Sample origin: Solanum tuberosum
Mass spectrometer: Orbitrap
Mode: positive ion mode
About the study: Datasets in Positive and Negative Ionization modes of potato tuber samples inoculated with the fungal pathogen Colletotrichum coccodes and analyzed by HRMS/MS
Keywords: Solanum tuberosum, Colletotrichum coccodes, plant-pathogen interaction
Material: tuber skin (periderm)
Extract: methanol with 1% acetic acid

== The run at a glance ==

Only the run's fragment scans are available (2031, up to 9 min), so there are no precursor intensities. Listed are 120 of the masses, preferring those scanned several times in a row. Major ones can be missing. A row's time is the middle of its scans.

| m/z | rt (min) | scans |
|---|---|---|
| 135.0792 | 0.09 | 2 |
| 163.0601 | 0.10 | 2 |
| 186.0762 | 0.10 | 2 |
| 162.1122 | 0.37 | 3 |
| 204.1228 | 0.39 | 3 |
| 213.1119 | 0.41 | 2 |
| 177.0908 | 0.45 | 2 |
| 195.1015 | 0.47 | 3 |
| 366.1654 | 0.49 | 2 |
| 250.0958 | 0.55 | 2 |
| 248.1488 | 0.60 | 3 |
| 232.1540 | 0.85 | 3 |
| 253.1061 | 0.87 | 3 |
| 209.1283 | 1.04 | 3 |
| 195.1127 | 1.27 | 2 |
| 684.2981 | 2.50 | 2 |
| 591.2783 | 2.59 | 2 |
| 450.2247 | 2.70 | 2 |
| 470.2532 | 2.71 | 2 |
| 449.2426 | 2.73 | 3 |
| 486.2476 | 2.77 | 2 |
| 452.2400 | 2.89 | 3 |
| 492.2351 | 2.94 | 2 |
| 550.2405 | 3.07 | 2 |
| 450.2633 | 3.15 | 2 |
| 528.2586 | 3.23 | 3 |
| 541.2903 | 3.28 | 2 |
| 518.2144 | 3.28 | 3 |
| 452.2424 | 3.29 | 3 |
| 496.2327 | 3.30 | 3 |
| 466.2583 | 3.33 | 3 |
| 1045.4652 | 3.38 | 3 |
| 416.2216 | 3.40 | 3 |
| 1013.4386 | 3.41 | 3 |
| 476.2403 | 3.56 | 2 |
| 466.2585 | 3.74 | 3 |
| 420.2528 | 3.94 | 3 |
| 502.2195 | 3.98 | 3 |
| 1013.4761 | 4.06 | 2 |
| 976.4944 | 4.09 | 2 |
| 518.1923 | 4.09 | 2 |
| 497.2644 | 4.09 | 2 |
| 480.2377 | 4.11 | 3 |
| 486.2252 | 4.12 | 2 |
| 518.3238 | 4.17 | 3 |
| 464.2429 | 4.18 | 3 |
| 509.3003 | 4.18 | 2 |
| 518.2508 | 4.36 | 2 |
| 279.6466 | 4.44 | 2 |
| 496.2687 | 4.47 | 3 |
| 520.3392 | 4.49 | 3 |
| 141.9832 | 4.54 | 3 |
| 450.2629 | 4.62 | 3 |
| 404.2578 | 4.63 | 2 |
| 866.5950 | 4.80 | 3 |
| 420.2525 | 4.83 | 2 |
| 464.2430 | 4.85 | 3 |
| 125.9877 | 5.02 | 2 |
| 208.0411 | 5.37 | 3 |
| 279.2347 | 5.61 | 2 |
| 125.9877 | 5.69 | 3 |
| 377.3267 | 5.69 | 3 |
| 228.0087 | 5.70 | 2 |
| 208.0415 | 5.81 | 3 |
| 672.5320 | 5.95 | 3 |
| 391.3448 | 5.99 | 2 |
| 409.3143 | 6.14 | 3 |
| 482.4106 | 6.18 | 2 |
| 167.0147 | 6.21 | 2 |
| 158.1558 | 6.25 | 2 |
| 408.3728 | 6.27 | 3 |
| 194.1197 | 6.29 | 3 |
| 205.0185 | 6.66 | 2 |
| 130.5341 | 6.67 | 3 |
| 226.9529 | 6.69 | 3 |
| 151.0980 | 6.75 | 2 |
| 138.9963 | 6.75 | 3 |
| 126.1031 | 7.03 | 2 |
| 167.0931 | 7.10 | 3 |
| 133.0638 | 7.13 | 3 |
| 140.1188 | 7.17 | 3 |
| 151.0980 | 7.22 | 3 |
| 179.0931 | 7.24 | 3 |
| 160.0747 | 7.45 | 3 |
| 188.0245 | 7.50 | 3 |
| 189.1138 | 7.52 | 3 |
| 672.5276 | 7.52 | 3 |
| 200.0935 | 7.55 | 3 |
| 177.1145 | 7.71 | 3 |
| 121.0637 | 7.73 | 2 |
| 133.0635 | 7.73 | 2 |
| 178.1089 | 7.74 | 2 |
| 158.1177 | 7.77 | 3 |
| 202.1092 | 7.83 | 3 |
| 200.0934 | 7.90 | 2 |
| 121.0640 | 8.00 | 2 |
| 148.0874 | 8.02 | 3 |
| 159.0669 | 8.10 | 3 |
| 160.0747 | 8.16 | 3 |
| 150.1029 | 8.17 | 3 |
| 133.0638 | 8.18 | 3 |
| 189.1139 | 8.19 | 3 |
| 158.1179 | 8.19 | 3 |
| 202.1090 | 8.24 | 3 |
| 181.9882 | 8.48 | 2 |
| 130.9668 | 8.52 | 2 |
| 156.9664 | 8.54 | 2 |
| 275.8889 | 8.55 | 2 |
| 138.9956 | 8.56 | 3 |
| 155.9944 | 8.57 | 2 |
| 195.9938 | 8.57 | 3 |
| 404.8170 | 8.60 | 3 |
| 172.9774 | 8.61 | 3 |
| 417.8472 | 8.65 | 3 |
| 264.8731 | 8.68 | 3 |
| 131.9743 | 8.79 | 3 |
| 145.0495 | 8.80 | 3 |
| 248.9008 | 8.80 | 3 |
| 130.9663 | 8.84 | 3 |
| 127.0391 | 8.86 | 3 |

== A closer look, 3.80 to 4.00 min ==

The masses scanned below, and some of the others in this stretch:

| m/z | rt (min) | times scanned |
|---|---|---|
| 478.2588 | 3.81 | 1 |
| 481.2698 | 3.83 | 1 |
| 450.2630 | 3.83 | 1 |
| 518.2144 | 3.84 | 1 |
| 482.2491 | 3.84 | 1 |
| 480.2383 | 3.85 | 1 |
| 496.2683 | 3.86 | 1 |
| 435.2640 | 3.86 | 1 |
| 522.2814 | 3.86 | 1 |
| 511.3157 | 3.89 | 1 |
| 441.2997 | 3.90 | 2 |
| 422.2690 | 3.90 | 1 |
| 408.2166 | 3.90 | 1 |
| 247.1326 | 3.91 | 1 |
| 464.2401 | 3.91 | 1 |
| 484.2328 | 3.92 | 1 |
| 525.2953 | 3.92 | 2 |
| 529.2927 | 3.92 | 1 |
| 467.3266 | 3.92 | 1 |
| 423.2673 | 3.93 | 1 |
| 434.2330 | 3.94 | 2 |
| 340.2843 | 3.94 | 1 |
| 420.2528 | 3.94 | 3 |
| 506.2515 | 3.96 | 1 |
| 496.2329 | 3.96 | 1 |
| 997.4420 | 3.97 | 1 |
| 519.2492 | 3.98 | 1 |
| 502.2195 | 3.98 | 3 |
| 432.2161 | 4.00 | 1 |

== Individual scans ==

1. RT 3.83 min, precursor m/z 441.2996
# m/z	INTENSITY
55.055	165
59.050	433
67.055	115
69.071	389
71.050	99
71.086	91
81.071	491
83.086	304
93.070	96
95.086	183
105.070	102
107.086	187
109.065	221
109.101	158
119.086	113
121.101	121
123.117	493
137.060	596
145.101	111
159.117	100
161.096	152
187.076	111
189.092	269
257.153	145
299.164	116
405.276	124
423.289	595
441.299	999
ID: The ion is C28H41O4+.
Fragment ions: 441.299 = precursor | 423.289 = C28H39O3+ | 299.164 = C19H23O3+ | 257.153 = C17H21O2+ | 189.092 = C12H13O2+ | 187.076 = C12H11O2+ | 161.096 = C11H13O+ | 159.117 = C12H15+ | 145.101 = C11H13+ | 137.060 = C8H9O2+ | 123.117 = C9H15+ | 121.101 = C9H13+ | 119.086 = C9H11+ | 109.101 = C8H13+ | 109.065 = C7H9O+ | 107.086 = C8H11+ | 105.070 = C8H9+ | 95.086 = C7H11+ | 93.070 = C7H9+ | 83.086 = C6H11+ | 81.071 = C6H9+ | 71.086 = C5H11+ | 71.050 = C4H7O+ | 69.071 = C5H9+ | 67.055 = C5H7+ | 59.050 = C3H7O+ | 55.055 = C4H7+

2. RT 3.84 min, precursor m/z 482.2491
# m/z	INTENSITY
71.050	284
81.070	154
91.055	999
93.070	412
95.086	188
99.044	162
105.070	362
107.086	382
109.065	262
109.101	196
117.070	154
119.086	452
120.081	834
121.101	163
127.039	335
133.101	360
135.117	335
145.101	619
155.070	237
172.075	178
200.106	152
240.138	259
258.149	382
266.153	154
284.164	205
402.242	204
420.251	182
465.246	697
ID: Small ions: 145.101 C11H13+, 135.117 C10H15+, 133.101 C10H13+, 127.039 C6H7O3+, 121.101 C9H13+, 120.081 C8H10N+, 119.086 C9H11+, 117.070 C9H9+, 109.101 C8H13+, 109.065 C7H9O+, 107.086 C8H11+, 105.070 C8H9+, 99.044 C5H7O2+, 95.086 C7H11+, 93.070 C7H9+, 91.055 C7H7+, 81.070 C6H9+, 71.050 C4H7O+. Often a marker: 120.081 (phenylalanine immonium), 91.055 (benzyl or tropylium); isomers are possible. Ranked ion formulas (unconfirmed): C23H36N3O8+ 0.40. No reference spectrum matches.

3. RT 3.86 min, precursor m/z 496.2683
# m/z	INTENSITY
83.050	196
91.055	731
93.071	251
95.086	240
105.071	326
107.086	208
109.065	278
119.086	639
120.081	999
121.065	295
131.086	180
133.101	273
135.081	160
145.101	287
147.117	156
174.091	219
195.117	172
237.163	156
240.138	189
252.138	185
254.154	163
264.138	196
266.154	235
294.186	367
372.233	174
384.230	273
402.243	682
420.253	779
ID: C29H38NO6+; most likely C29H37NO6 as [M+H]+. No structure assigned.
Fragment ions: 420.253 = C27H34NO3+ | 402.243 = C27H32NO2+ | 384.230 = C24H32O4+• | 372.233 = C26H30NO+ | 294.186 = C20H24NO+ | 266.154 = C18H20NO+ | 264.138 = C18H18NO+ | 254.154 = C17H20NO+ | 252.138 = C17H18NO+ | 240.138 = C16H18NO+ | 195.117 = C15H15+ | 174.091 = C11H12NO+ | 147.117 = C11H15+ | 145.101 = C11H13+ | 135.081 = C9H11O+ | 133.101 = C10H13+ | 131.086 = C10H11+ | 121.065 = C8H9O+ | 120.081 = C8H10N+ | 119.086 = C9H11+ | 109.065 = C7H9O+ | 107.086 = C8H11+ | 105.071 = C8H9+ | 95.086 = C7H11+ | 93.071 = C7H9+ | 91.055 = C7H7+ | 83.050 = C5H7O+

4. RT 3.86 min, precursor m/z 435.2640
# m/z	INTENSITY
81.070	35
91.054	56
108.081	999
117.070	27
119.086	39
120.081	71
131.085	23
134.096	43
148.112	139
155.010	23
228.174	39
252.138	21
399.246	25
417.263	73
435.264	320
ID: Best ion formula, uncertain: C27H35N2O3+.
Fragment ions: 435.264 = precursor | 148.112 = C10H14N+ | 134.096 = C9H12N+ | 120.081 = C8H10N+ | 108.081 = C7H10N+ | 91.054 = C7H7+

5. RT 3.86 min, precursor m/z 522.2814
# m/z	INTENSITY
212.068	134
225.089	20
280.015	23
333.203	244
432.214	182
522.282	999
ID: Best ion formula, uncertain: C29H41NNaO6+.
Fragment ions: 522.282 = precursor | 432.214 = C25H31NNaO4+ | 333.203 = C18H30NaO4+ | 225.089 = C13H14NaO2+ | 212.068 = C10H12O5+•
Possible structures for C29H41NO6 [M+Na]+ (probability): 37% Beloranib, COC1C(OC(=O)C=Cc2ccc(OCCN(C)C)cc2)CCC2(CO2)C1C1(C)OC1CC=C(C)C | 63% none of these

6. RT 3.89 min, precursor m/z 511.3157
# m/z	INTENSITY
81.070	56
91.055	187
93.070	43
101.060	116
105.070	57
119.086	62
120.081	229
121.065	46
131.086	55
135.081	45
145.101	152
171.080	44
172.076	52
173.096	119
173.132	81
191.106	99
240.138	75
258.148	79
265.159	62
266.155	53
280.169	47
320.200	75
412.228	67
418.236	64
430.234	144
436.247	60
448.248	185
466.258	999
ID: Losses from the precursor: C2H7N to 466.258. Small ions: 173.132 C13H17+, 145.101 C11H13+, 131.086 C10H11+, 120.081 C8H10N+, 119.086 C9H11+, 105.070 C8H9+, 101.060 C5H9O2+, 91.055 C7H7+, 81.070 C6H9+. Often a marker: 120.081 (phenylalanine immonium), 91.055 (benzyl or tropylium); isomers are possible. No confident formula. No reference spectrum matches.

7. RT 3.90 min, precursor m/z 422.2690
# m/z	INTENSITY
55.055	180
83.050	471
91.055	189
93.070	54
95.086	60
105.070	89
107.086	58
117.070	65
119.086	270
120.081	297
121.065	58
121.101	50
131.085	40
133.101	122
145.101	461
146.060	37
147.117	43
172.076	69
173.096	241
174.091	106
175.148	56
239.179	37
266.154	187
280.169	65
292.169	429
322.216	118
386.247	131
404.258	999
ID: The ion is C27H36NO3+.
Fragment ions: 404.258 = C27H34NO2+ | 386.247 = C27H32NO+ | 266.154 = C18H20NO+ | 175.148 = C13H19+ | 174.091 = C11H12NO+ | 173.096 = C12H13O+ | 172.076 = C11H10NO+ | 147.117 = C11H15+ | 145.101 = C11H13+ | 133.101 = C10H13+ | 131.085 = C10H11+ | 121.101 = C9H13+ | 121.065 = C8H9O+ | 120.081 = C8H10N+ | 119.086 = C9H11+ | 117.070 = C9H9+ | 107.086 = C8H11+ | 105.070 = C8H9+ | 95.086 = C7H11+ | 93.070 = C7H9+ | 91.055 = C7H7+ | 83.050 = C5H7O+ | 55.055 = C4H7+

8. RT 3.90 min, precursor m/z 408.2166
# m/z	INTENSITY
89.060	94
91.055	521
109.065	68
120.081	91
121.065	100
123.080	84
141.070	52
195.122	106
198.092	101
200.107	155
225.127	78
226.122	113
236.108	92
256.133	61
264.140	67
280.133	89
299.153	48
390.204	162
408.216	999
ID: C25H30NO4+; most likely C25H29NO4 as [M+H]+. No structure assigned.
Fragment ions: 408.216 = precursor | 280.133 = C18H18NO2+ | 264.140 = C18H18NO+ | 256.133 = C16H18NO2+ | 236.108 = C16H14NO+ | 225.127 = C16H17O+ | 200.107 = C13H14NO+ | 198.092 = C13H12NO+ | 141.070 = C11H9+ | 123.080 = C8H11O+ | 121.065 = C8H9O+ | 120.081 = C8H10N+ | 109.065 = C7H9O+ | 91.055 = C7H7+

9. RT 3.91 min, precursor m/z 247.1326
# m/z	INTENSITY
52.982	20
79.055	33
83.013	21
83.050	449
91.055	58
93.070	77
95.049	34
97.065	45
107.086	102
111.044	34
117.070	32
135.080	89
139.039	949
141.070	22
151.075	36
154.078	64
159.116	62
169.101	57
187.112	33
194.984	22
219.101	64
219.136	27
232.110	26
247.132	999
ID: The ion is C15H19O3+.
Fragment ions: 247.132 = precursor | 219.101 = C13H15O3+ | 169.101 = C13H13+ | 159.116 = C12H15+ | 139.039 = C7H7O3+ | 135.080 = C9H11O+ | 107.086 = C8H11+ | 97.065 = C6H9O+ | 93.070 = C7H9+ | 91.055 = C7H7+ | 83.050 = C5H7O+

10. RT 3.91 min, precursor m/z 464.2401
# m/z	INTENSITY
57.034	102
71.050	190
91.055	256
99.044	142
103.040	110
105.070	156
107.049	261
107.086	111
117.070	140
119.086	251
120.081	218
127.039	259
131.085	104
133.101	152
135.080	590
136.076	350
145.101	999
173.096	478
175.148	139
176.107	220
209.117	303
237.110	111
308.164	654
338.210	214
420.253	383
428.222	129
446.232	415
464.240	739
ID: Losses from the precursor: H2O to 446.232, CO2 to 420.253. Ranked ion formulas (unconfirmed): C21H39NO8P+ 0.86; C26H35NNaO5+ 0.09. If right, neutral C21H38NO8P, [M+H]+. Under C21H39NO8P+: assigned ions: 446.232 C21H37NO7P+, 428.222 C21H35NO6P+, 420.253 C20H39NO6P+, 338.210 C15H33NO5P+, 308.164 C13H27NO5P+, 209.117 C12H17O3+, 176.107 C11H14NO+, 175.148 C13H19+, 173.096 C12H13O+, 145.101 C11H13+, 136.076 C8H10NO+, 135.080 C9H11O+, 133.101 C10H13+, 131.085 C10H11+, 127.039 C6H7O3+, 120.081 C8H10N+, 119.086 C9H11+, 117.070 C9H9+, 107.086 C8H11+, 107.049 C7H7O+, 105.070 C8H9+, 103.040 C4H7O3+, 99.044 C5H7O2+, 91.055 C7H7+, 71.050 C4H7O+, 57.034 C3H5O+. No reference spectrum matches.

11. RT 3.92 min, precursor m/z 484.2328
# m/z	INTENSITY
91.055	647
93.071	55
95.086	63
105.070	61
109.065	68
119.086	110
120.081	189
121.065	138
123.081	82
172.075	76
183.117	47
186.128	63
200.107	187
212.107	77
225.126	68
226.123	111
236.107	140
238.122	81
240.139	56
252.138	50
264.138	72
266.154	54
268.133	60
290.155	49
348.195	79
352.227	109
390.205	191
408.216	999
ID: The ion is C27H34NO7+.
Fragment ions: 408.216 = C25H30NO4+ | 390.205 = C22H30O6+• | 352.227 = C23H30NO2+ | 290.155 = C20H20NO+ | 266.154 = C18H20NO+ | 264.138 = C18H18NO+ | 252.138 = C17H18NO+ | 240.139 = C16H18NO+ | 236.107 = C16H14NO+ | 226.123 = C15H16NO+ | 212.107 = C14H14NO+ | 200.107 = C13H14NO+ | 186.128 = C13H16N+ | 183.117 = C14H15+ | 172.075 = C11H10NO+ | 123.081 = C8H11O+ | 121.065 = C8H9O+ | 120.081 = C8H10N+ | 119.086 = C9H11+ | 109.065 = C7H9O+ | 105.070 = C8H9+ | 95.086 = C7H11+ | 93.071 = C7H9+ | 91.055 = C7H7+

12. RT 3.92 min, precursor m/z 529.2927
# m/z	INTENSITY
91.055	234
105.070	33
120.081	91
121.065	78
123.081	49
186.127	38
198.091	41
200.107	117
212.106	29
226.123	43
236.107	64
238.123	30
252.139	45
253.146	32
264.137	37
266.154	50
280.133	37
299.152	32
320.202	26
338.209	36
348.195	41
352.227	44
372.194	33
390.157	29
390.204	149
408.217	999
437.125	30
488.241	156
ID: Small ions: 121.065 C8H9O+, 120.081 C8H10N+, 91.055 C7H7+. Often a marker: 91.055 (benzyl or tropylium); isomers are possible. No confident formula. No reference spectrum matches.

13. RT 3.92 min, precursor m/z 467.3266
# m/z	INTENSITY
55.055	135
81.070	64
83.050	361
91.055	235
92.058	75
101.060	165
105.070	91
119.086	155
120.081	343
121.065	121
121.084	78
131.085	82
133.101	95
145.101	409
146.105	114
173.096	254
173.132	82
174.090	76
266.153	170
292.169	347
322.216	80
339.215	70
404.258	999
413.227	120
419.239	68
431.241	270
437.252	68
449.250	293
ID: Best ion formula, uncertain: C29H43N2O3+.
Fragment ions: 404.258 = C27H34NO2+ | 322.216 = C22H28NO+ | 173.132 = C13H17+ | 173.096 = C12H13O+ | 145.101 = C11H13+ | 133.101 = C10H13+ | 131.085 = C10H11+ | 121.065 = C8H9O+ | 120.081 = C8H10N+ | 119.086 = C9H11+ | 105.070 = C8H9+ | 101.060 = C5H9O2+ | 91.055 = C7H7+ | 83.050 = C5H7O+ | 81.070 = C6H9+ | 55.055 = C4H7+

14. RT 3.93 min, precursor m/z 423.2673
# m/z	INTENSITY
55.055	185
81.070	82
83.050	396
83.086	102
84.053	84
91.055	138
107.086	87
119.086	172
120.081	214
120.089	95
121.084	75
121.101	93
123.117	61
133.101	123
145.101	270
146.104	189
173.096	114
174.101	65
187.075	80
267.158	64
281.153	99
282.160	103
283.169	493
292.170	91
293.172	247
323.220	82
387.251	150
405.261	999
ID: Small ions: 145.101 C11H13+, 133.101 C10H13+, 123.117 C9H15+, 121.101 C9H13+, 120.081 C8H10N+, 119.086 C9H11+, 107.086 C8H11+, 91.055 C7H7+, 83.086 C6H11+, 83.050 C5H7O+, 81.070 C6H9+. Often a marker: 120.081 (phenylalanine immonium); isomers are possible. No confident formula. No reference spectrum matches.

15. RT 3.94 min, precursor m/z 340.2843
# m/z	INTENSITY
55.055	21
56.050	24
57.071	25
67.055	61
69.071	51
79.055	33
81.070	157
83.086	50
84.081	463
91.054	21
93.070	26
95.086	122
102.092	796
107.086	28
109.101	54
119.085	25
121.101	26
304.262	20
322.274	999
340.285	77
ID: The ion is C20H38NO3+.
Fragment ions: 340.285 = precursor | 322.274 = C20H36NO2+ | 109.101 = C8H13+ | 102.092 = C5H12NO+ | 95.086 = C7H11+ | 84.081 = C5H10N+ | 83.086 = C6H11+ | 81.070 = C6H9+ | 69.071 = C5H9+ | 67.055 = C5H7+

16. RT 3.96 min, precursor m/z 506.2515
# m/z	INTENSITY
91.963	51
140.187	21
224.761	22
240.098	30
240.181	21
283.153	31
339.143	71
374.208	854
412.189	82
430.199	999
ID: C28H37NNaO6+; most likely C28H37NO6 as [M+Na]+. No structure assigned. Another ion of the same compound would help confirm this.
Fragment ions: 430.199 = C25H29NNaO4+ | 374.208 = C23H29NNaO2+

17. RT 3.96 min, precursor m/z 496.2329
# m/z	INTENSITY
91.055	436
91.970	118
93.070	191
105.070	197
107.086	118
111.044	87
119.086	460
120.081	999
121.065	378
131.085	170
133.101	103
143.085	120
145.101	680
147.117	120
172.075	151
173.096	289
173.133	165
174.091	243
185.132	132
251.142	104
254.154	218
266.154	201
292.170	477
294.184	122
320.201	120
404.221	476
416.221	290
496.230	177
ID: The ion is C28H34NO7+.
Fragment ions: 496.230 = precursor | 416.221 = C24H32O6+• | 404.221 = C26H30NO3+ | 320.201 = C22H26NO+ | 294.184 = C17H26O4+• | 292.170 = C20H22NO+ | 266.154 = C18H20NO+ | 254.154 = C17H20NO+ | 174.091 = C11H12NO+ | 173.133 = C13H17+ | 173.096 = C12H13O+ | 172.075 = C11H10NO+ | 147.117 = C11H15+ | 145.101 = C11H13+ | 143.085 = C11H11+ | 133.101 = C10H13+ | 131.085 = C10H11+ | 121.065 = C8H9O+ | 120.081 = C8H10N+ | 119.086 = C9H11+ | 111.044 = C6H7O2+ | 107.086 = C8H11+ | 105.070 = C8H9+ | 93.070 = C7H9+ | 91.055 = C7H7+

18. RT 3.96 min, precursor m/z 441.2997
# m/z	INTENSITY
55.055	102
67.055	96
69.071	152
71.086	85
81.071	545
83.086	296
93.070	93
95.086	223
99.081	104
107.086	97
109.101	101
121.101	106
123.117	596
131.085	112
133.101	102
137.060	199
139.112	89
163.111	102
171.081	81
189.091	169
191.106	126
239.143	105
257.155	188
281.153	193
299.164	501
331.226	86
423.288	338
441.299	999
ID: The ion is C28H41O4+.
Fragment ions: 441.299 = precursor | 299.164 = C19H23O3+ | 257.155 = C17H21O2+ | 239.143 = C17H19O+ | 191.106 = C12H15O2+ | 189.091 = C12H13O2+ | 171.081 = C12H11O+ | 163.111 = C11H15O+ | 139.112 = C9H15O+ | 137.060 = C8H9O2+ | 133.101 = C10H13+ | 131.085 = C10H11+ | 123.117 = C9H15+ | 121.101 = C9H13+ | 109.101 = C8H13+ | 107.086 = C8H11+ | 99.081 = C6H11O+ | 95.086 = C7H11+ | 93.070 = C7H9+ | 83.086 = C6H11+ | 81.071 = C6H9+ | 71.086 = C5H11+ | 69.071 = C5H9+ | 67.055 = C5H7+ | 55.055 = C4H7+

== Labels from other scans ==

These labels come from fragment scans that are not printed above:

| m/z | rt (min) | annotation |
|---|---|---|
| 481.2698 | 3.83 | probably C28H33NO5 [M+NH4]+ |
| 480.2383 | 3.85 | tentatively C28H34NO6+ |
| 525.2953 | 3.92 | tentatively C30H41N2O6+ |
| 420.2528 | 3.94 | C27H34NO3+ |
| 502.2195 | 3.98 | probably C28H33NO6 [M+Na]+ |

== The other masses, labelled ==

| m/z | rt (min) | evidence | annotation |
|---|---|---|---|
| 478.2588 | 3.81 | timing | probably [M+H-H2O]+ of the molecule that gives 496.2683 (C29H37NO6) |
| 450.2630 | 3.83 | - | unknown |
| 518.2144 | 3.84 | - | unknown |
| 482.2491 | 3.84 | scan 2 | unknown |
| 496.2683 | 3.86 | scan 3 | probably C29H37NO6 [M+H]+ |
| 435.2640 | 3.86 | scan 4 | tentatively C27H35N2O3+ |
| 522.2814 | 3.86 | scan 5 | tentatively C29H41NNaO6+ |
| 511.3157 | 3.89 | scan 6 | unknown |
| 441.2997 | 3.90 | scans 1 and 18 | C28H41O4+ |
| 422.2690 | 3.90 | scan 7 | C27H36NO3+ |
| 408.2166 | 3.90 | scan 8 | probably C25H29NO4 [M+H]+ |
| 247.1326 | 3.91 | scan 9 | C15H19O3+ |
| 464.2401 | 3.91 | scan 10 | unknown |
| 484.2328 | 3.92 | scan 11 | C27H34NO7+ |
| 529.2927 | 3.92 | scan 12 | unknown |
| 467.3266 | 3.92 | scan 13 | tentatively C29H43N2O3+ |
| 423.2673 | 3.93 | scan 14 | unknown |
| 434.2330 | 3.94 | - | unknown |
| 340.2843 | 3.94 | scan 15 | C20H38NO3+ |
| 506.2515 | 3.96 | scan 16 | probably C28H37NO6 [M+Na]+ |
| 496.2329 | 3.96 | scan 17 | C28H34NO7+ |
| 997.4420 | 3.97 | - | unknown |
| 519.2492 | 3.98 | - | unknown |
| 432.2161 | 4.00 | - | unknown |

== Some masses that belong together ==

- At 3.86 min, 2 masses probably come from one molecule, C29H37NO6: 496.2683 [M+H]+ and 478.2588 [M+H-H2O]+.